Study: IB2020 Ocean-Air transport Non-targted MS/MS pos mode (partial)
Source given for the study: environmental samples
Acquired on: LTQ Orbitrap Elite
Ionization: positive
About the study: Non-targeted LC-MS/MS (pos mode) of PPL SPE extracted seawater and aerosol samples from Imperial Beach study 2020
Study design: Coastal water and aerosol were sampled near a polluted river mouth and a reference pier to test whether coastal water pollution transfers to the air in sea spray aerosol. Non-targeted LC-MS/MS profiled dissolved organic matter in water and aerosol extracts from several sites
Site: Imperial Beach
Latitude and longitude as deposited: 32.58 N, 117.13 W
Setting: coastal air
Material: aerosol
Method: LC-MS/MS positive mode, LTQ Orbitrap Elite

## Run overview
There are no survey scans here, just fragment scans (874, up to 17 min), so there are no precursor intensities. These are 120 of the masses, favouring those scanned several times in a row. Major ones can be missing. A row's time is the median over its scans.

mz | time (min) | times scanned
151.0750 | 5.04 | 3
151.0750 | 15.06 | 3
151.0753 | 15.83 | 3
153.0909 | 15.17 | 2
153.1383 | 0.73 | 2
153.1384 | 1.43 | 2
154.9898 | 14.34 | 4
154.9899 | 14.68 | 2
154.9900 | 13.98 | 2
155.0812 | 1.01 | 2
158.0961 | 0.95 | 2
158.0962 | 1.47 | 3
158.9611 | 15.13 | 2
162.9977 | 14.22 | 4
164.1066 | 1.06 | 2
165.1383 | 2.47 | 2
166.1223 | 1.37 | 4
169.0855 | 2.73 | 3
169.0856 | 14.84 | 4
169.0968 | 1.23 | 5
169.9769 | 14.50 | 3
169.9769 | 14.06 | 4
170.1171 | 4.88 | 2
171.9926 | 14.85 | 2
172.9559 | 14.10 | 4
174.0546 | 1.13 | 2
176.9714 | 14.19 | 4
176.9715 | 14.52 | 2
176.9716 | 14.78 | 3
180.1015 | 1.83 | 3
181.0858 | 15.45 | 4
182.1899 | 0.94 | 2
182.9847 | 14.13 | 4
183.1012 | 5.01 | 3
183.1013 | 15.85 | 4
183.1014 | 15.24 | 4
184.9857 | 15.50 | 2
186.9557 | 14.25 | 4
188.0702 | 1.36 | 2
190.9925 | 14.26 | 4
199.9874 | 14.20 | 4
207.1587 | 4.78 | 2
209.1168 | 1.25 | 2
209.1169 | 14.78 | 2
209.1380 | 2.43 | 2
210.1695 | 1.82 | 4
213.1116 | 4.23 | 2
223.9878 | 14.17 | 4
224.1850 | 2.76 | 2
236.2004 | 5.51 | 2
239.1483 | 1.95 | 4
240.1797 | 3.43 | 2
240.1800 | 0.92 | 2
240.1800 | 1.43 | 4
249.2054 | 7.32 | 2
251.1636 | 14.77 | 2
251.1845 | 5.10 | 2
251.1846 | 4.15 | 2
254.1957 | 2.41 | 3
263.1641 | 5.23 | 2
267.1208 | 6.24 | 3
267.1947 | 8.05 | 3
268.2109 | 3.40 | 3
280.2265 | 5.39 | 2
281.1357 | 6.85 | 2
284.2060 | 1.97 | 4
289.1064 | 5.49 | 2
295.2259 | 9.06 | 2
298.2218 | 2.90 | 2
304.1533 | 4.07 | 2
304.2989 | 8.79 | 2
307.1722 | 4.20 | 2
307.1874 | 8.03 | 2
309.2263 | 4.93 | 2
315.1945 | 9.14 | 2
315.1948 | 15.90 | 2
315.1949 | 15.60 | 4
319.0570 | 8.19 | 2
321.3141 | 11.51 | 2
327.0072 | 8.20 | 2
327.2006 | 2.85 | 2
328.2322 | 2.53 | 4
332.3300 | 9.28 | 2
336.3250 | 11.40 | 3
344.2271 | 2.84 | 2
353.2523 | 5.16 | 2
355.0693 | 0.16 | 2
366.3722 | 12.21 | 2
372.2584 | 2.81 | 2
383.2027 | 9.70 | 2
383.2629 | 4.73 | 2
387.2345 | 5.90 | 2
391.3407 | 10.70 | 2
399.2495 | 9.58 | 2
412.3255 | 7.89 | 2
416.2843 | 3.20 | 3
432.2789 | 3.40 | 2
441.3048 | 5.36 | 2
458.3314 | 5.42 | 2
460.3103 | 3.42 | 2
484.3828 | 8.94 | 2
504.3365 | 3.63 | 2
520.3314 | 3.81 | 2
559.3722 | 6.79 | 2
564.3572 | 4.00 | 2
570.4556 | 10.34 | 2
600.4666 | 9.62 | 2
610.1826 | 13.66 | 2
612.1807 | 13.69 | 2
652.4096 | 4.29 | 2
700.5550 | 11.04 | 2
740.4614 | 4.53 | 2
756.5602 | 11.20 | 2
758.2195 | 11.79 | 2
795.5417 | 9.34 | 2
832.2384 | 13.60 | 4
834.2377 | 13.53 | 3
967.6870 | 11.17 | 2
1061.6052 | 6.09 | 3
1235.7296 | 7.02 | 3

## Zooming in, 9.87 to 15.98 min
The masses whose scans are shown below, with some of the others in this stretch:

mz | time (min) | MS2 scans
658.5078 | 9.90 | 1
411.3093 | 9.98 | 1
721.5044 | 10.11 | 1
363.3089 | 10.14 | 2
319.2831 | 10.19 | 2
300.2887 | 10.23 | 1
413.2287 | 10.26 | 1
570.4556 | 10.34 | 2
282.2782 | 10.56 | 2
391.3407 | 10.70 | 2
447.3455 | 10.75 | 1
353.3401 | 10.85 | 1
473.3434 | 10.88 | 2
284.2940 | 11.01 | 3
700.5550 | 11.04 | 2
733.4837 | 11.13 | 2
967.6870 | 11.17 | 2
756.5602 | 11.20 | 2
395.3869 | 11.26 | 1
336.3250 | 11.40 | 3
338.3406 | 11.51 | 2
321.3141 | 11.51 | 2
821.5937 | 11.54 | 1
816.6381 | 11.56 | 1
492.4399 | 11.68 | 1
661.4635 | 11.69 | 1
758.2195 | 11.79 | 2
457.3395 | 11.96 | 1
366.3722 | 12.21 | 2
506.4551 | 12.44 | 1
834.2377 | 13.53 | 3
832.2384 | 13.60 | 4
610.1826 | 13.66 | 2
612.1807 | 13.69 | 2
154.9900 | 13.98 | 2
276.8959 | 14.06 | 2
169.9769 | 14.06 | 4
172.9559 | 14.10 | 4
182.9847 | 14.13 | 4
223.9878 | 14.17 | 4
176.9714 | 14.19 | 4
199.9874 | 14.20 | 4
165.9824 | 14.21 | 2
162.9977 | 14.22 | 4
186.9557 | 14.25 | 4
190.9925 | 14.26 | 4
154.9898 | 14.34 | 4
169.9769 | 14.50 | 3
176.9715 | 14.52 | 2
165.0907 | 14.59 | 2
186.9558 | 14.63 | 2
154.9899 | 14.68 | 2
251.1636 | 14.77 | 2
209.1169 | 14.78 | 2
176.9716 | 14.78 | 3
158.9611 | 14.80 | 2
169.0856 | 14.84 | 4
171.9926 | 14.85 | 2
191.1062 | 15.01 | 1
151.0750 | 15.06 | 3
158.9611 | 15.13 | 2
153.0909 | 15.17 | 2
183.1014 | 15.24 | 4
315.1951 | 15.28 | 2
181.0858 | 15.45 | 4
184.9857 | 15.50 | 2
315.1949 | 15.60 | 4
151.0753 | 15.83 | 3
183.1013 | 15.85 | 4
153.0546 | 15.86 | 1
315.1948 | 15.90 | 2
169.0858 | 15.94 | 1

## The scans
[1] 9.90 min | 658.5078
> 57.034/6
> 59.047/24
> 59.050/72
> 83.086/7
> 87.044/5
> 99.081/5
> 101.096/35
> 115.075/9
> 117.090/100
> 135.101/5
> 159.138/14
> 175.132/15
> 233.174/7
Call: C33H72NO11+; most likely C33H68O11 as [M+NH4]+. No structure assigned. Confidence 0.95.
Possible structures for C33H68O11 [M+NH4]+ (probability):
CCCOC(C)COC(C)COC(C)COC(C)COC(C)COC(C)COC(C)COC(C)COC(C)COC(C)CO, p=0.27
CC(O)COC(C)COC(C)COC(C)COC(C)COC(C)COC(C)COC(C)COC(C)COC(C)COC(C)C (in silico), p=0.13
none of these, p=0.60

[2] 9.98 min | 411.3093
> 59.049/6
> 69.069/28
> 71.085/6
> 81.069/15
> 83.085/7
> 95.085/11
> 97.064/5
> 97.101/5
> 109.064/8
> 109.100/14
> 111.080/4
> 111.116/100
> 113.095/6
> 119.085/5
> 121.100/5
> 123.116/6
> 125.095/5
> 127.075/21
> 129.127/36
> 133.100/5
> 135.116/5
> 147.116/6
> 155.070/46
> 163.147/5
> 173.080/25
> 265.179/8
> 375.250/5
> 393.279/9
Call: The ion is C24H43O5+. Confidence 0.91.

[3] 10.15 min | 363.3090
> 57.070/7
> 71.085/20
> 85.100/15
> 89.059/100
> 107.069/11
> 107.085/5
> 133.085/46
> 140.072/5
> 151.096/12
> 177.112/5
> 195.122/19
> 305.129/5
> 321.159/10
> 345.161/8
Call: [M+H]+ of C20H42O5; a weak lead is 3,6,9,12-Tetraoxatetracosan-1-ol, CCCCCCCCCCCCOCCOCCOCCOCCO or something close to it. Confidence 0.55.

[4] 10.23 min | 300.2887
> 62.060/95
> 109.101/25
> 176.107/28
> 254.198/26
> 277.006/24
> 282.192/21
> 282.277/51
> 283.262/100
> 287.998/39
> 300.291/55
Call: [M+H]+ of NAE 16:0, C18H37NO2 (rule-based lipid annotation).

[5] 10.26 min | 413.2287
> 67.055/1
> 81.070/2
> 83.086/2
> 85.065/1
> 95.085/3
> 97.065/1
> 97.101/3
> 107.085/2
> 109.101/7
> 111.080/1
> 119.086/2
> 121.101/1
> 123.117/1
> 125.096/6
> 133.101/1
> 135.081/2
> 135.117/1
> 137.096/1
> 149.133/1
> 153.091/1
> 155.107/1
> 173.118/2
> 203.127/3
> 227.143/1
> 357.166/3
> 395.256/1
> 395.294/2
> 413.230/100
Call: Losses from the precursor: C4H8 to 357.166. Ion formula probably C23H34NaO5+. Confidence 0.63.

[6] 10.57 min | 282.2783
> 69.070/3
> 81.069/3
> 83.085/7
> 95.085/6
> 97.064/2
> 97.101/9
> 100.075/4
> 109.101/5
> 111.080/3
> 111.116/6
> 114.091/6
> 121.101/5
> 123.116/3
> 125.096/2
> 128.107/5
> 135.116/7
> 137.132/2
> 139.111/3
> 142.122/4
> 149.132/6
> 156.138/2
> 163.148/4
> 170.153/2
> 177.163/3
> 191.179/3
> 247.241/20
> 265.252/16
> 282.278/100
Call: Losses from the precursor: NH3 to 265.252, H2O + NH3 to 247.241. Tentatively the lipid FA 18:1 amide (C18H35NO, [M+H]+). Confidence 0.51.

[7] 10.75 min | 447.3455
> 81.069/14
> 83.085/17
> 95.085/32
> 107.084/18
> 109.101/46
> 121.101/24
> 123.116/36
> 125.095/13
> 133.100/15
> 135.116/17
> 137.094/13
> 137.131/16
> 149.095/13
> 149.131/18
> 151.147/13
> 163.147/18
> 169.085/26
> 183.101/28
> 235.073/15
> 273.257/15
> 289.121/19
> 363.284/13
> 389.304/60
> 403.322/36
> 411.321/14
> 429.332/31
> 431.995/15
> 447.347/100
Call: The ion is C28H47O4+. Confidence 0.99.

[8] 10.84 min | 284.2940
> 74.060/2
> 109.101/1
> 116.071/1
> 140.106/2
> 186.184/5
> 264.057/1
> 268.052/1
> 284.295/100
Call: C18H38NO+; most likely C18H37NO as [M+H]+. No structure assigned. Confidence 0.80.
Possible structures for C18H37NO [M+H]+ (probability):
N-heptylundecanamide, CCCCCCCCCCC(=O)NCCCCCCC, p=0.13
none of these, p=0.87

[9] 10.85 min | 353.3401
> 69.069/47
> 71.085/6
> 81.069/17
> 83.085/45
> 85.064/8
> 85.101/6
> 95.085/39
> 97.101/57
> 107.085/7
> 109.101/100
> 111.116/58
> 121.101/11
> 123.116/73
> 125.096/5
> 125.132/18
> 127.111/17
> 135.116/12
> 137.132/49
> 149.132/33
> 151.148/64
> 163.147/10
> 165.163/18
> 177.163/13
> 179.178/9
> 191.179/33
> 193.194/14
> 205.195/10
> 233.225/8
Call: C23H45O2+; most likely C23H44O2 as [M+H]+. No structure assigned. Confidence 0.91.

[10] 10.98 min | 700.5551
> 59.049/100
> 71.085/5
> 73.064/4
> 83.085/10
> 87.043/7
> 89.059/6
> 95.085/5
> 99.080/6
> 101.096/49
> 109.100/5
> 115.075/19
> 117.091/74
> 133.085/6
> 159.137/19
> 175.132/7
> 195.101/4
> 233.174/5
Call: C36H78NO11+; most likely C36H74O11 as [M+NH4]+. No structure assigned. Confidence 0.89. Likely class: Organooxygen compounds. This scan alone may not settle the call.
Possible structures for C36H74O11 [M+NH4]+ (probability):
CCCCCCCCCCCCCCCCOCCOCCOCCOCCOCCOCCOCCOCCOCCOCCO, p=0.41
none of these, p=0.59

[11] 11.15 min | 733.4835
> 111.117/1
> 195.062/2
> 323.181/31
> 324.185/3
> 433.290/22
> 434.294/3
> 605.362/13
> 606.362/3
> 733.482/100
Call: C40H70NaO10+; most likely C40H70O10 as [M+Na]+. No structure assigned. Confidence 0.91.

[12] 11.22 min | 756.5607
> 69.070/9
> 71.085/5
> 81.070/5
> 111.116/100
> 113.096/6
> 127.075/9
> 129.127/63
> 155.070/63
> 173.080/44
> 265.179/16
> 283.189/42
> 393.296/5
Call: Ion formula probably C42H78NO10+. Confidence 0.51.

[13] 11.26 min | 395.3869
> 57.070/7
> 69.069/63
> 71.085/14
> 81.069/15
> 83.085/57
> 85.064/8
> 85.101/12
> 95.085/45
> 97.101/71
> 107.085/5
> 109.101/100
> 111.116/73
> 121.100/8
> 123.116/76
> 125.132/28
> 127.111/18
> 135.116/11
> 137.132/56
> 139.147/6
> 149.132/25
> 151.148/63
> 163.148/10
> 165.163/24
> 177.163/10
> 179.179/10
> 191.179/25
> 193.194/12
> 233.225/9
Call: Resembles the [M+H]+ spectrum of FA 22:1 (m/z 339.3258); the precursor differs by +C4H8. 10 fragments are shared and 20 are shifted. Ion C26H51O2+, neutral C26H50O2. Probably C4H8 more (longer chain); the site is not known. The formula is firmer than the structure.

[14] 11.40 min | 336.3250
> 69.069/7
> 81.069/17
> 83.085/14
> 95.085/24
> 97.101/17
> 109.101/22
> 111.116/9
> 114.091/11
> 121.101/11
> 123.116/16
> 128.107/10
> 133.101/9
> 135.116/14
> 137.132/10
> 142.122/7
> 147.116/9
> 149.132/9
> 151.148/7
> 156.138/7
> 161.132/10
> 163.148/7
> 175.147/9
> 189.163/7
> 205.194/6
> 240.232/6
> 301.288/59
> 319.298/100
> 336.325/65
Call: Losses from the precursor: NH3 to 319.298, H2O + NH3 to 301.288. The ion is C22H42NO+. Confidence 0.99.

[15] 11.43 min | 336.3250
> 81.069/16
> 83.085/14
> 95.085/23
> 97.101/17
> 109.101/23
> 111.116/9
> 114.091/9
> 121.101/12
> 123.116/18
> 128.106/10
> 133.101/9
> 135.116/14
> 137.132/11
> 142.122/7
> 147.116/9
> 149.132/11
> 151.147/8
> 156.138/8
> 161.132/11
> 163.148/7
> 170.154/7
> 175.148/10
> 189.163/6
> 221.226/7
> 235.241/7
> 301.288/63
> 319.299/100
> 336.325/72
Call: Losses from the precursor: NH3 to 319.299, H2O + NH3 to 301.288. The ion is C22H42NO+. Confidence 0.99.

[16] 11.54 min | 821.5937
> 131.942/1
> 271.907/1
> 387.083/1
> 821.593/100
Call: The ion is C42H86NaO13+. Another ion of the same compound would help confirm this.

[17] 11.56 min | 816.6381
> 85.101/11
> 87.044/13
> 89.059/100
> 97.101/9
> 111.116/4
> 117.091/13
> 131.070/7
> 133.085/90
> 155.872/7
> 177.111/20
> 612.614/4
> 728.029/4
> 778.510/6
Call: C42H90NO13+; most likely C42H86O13 as [M+NH4]+. No structure assigned. Confidence 0.94.

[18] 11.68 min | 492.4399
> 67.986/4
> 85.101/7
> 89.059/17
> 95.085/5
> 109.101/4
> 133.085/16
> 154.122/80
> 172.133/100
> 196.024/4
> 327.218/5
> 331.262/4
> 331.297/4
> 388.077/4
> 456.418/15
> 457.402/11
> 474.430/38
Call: Losses from the precursor: H2O to 474.430, H2O + NH3 to 457.402, 2 H2O to 456.418. Fragments with one fitting formula: 172.133 C9H18NO2+, 154.122 C9H16NO+, 133.085 C6H13O3+, 89.059 C4H9O2+, 85.101 C6H13+. Often a marker: 133.085 (polyethylene glycol unit), 89.059 (polyethylene glycol unit); isomers are possible.

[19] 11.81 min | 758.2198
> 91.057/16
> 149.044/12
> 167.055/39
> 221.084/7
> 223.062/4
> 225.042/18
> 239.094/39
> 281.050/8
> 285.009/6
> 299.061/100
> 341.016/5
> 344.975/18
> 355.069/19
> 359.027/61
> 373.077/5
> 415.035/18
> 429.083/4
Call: Reads as siloxane background ion. Confidence 0.95.

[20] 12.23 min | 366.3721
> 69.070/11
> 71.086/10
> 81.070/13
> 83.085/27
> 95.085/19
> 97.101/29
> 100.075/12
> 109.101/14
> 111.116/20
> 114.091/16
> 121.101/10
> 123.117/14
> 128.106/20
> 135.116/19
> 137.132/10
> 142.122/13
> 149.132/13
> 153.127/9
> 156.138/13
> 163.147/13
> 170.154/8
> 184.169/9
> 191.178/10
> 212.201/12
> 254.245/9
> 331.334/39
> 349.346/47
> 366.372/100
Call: Losses from the precursor: NH3 to 349.346, H2O + NH3 to 331.334. Tentatively the lipid FA 24:1 amide (C24H47NO, [M+H]+). Confidence 0.53.

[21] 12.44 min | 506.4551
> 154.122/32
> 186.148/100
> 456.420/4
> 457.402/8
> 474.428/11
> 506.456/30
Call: The ion is C32H60NO3+. Confidence 0.99.

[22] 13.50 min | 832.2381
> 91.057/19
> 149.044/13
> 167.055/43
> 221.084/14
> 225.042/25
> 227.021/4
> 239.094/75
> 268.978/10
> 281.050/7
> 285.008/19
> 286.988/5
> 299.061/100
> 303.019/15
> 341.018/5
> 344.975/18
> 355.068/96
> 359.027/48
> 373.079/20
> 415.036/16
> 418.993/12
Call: Reads as siloxane background ion. Confidence 0.95.

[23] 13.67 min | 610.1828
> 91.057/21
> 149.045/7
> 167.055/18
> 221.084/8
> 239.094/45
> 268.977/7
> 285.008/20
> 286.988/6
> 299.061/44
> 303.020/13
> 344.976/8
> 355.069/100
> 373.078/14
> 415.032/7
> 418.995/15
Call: Reads as siloxane background ion. Confidence 0.95.

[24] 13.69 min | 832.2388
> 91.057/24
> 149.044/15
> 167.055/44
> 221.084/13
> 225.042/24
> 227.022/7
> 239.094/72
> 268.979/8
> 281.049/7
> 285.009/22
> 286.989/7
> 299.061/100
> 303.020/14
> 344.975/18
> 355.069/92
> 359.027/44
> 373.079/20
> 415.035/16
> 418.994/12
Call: Reads as siloxane background ion. Confidence 0.95.

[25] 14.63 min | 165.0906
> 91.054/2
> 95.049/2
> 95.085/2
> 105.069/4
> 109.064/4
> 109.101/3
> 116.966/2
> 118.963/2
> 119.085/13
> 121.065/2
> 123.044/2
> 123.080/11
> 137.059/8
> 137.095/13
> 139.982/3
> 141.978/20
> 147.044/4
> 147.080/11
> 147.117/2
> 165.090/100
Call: Losses from the precursor: H2O to 147.080, CO to 137.095, C2H2O to 123.080, CH2O2 to 119.085. The ion is C10H13O2+. Confidence 1.00.

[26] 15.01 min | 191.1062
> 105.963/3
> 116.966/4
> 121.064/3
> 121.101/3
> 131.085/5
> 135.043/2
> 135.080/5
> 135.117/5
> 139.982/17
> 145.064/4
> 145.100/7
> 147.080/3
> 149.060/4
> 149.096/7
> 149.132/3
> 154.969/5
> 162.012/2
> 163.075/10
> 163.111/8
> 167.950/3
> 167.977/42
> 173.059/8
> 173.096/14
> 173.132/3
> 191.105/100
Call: Losses from the precursor: H2O to 173.096, CO to 163.111, C2H4 to 163.075, CH2O2 to 145.100. The ion is C12H15O2+.

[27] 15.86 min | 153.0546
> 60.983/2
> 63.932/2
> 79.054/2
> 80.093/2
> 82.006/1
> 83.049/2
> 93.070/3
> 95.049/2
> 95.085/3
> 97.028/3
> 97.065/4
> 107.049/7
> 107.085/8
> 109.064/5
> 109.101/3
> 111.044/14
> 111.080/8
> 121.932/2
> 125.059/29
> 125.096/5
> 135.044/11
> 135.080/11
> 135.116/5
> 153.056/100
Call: Losses from the precursor: H2O to 135.044, CO to 125.059, C2H2O to 111.044, CH2O2 to 107.049. Fragments with one fitting formula: 125.059 C7H9O2+, 111.044 C6H7O2+, 109.064 C7H9O+, 107.049 C7H7O+, 97.065 C6H9O+. Tentative formulas, best first: C8H9O3+, score 0.80. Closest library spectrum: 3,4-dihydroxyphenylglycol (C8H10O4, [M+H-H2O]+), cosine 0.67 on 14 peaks; too weak to name it.

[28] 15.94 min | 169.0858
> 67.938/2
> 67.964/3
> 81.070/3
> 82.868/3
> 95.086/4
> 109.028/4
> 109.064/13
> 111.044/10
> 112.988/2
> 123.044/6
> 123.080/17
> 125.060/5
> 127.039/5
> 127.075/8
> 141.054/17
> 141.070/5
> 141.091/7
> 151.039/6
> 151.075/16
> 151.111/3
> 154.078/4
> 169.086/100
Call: Losses from the precursor: H2O to 151.075, C2H4 to 141.054, CH2O2 to 123.080, C2H4O2 to 109.064. C9H13O3+; most likely C9H12O3 as [M+H]+. No structure assigned. Confidence 0.81.
Possible structures for C9H12O3 [M+H]+ (probability):
3-methyl-2-(3-oxobutyl)-2H-furan-5-one, CC(=O)CCC1OC(=O)C=C1C, p=0.11
3,5-dimethyl-5-(2-oxopropyl)furan-2-one, CC(=O)CC1(C)C=C(C)C(=O)O1, p=0.04
8-oxaspiro[4.5]decane-7,9-dione, O=C1CC2(CCCC2)CC(=O)O1, p=0.03
none of these, p=0.82

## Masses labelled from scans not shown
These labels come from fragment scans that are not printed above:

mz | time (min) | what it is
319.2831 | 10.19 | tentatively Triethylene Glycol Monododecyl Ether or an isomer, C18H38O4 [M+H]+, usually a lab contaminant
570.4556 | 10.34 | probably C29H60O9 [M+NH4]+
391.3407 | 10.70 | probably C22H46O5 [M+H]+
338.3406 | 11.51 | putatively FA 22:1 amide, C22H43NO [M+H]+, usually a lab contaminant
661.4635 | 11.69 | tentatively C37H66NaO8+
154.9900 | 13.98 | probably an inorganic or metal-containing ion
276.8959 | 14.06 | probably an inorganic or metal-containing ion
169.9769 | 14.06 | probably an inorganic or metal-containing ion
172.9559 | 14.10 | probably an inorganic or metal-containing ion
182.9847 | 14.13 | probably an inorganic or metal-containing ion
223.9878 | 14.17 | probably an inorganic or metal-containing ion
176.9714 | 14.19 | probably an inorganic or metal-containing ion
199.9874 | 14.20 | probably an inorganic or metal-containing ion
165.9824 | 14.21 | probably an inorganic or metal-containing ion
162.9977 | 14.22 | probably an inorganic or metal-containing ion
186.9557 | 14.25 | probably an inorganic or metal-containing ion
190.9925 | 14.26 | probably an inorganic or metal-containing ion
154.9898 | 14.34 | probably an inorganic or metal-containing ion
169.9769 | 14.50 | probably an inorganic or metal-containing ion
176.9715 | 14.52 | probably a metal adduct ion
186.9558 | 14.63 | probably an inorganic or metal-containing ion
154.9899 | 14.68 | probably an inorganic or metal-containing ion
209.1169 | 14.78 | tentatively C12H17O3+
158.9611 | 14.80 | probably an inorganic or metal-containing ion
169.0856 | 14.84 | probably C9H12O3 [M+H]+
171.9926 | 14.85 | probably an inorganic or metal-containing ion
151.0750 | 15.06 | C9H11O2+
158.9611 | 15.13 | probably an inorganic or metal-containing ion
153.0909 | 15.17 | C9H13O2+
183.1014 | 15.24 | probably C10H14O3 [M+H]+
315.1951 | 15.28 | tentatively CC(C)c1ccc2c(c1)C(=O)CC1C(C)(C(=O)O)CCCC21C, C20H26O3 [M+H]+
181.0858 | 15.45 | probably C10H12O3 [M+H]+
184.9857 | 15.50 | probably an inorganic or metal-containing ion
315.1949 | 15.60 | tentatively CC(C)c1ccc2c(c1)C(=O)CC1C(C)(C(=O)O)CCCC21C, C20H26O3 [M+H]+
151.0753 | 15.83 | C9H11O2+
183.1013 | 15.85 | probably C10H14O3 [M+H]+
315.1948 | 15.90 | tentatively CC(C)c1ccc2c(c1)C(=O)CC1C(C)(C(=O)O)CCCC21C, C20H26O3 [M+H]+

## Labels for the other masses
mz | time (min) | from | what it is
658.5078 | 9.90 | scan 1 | probably C33H68O11 [M+NH4]+
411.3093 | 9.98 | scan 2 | C24H43O5+
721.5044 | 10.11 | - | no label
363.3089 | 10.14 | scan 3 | tentatively 3,6,9,12-Tetraoxatetracosan-1-ol or an isomer, C20H42O5 [M+H]+, usually a lab contaminant
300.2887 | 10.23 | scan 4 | NAE 16:0, C18H37NO2 [M+H]+
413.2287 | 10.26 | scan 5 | tentatively C23H34NaO5+
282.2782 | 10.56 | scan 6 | tentatively FA 18:1 amide, C18H35NO [M+H]+, usually a lab contaminant
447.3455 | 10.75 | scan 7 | C28H47O4+
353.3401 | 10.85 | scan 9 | probably C23H44O2 [M+H]+
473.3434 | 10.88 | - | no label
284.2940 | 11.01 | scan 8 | probably C18H37NO [M+H]+
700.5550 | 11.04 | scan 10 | probably C36H74O11 [M+NH4]+
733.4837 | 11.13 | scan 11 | probably C40H70O10 [M+Na]+
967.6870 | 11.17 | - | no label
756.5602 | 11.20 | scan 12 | tentatively C42H78NO10+
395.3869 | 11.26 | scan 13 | probably C26H50O2 [M+H]+
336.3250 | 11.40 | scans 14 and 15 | C22H42NO+
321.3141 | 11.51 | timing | probably [M+H-NH3]+ of the molecule that gives 338.3406 (putatively FA 22:1 amide), usually a lab contaminant
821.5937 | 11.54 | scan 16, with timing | probably [M+Na]+ of the molecule that gives 816.6381 (C42H86O13)
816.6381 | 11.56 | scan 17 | probably C42H86O13 [M+NH4]+
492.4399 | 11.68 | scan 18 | no label
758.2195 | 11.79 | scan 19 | probably a siloxane background ion
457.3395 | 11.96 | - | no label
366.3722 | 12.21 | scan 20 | tentatively FA 24:1 amide, C24H47NO [M+H]+, usually a lab contaminant
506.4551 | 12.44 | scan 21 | C32H60NO3+
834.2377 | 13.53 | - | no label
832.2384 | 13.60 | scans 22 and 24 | probably a siloxane background ion
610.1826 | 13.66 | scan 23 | probably a siloxane background ion
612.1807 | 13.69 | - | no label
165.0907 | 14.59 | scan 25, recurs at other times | C10H13O2+ (perhaps background, or a peak's tail)
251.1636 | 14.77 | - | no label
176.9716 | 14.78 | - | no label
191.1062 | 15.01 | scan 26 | probably C12H15O2+
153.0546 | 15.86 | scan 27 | no label
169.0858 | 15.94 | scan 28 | probably C9H12O3 [M+H]+

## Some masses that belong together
- At 11.51 min, 2 masses probably come from one molecule, putatively FA 22:1 amide (C22H43NO), usually a lab contaminant: 338.3406 [M+H]+ and 321.3141 [M+H-NH3]+.
- At 11.56 min, 2 masses probably come from one molecule, C42H86O13: 816.6381 [M+NH4]+ and 821.5937 [M+Na]+.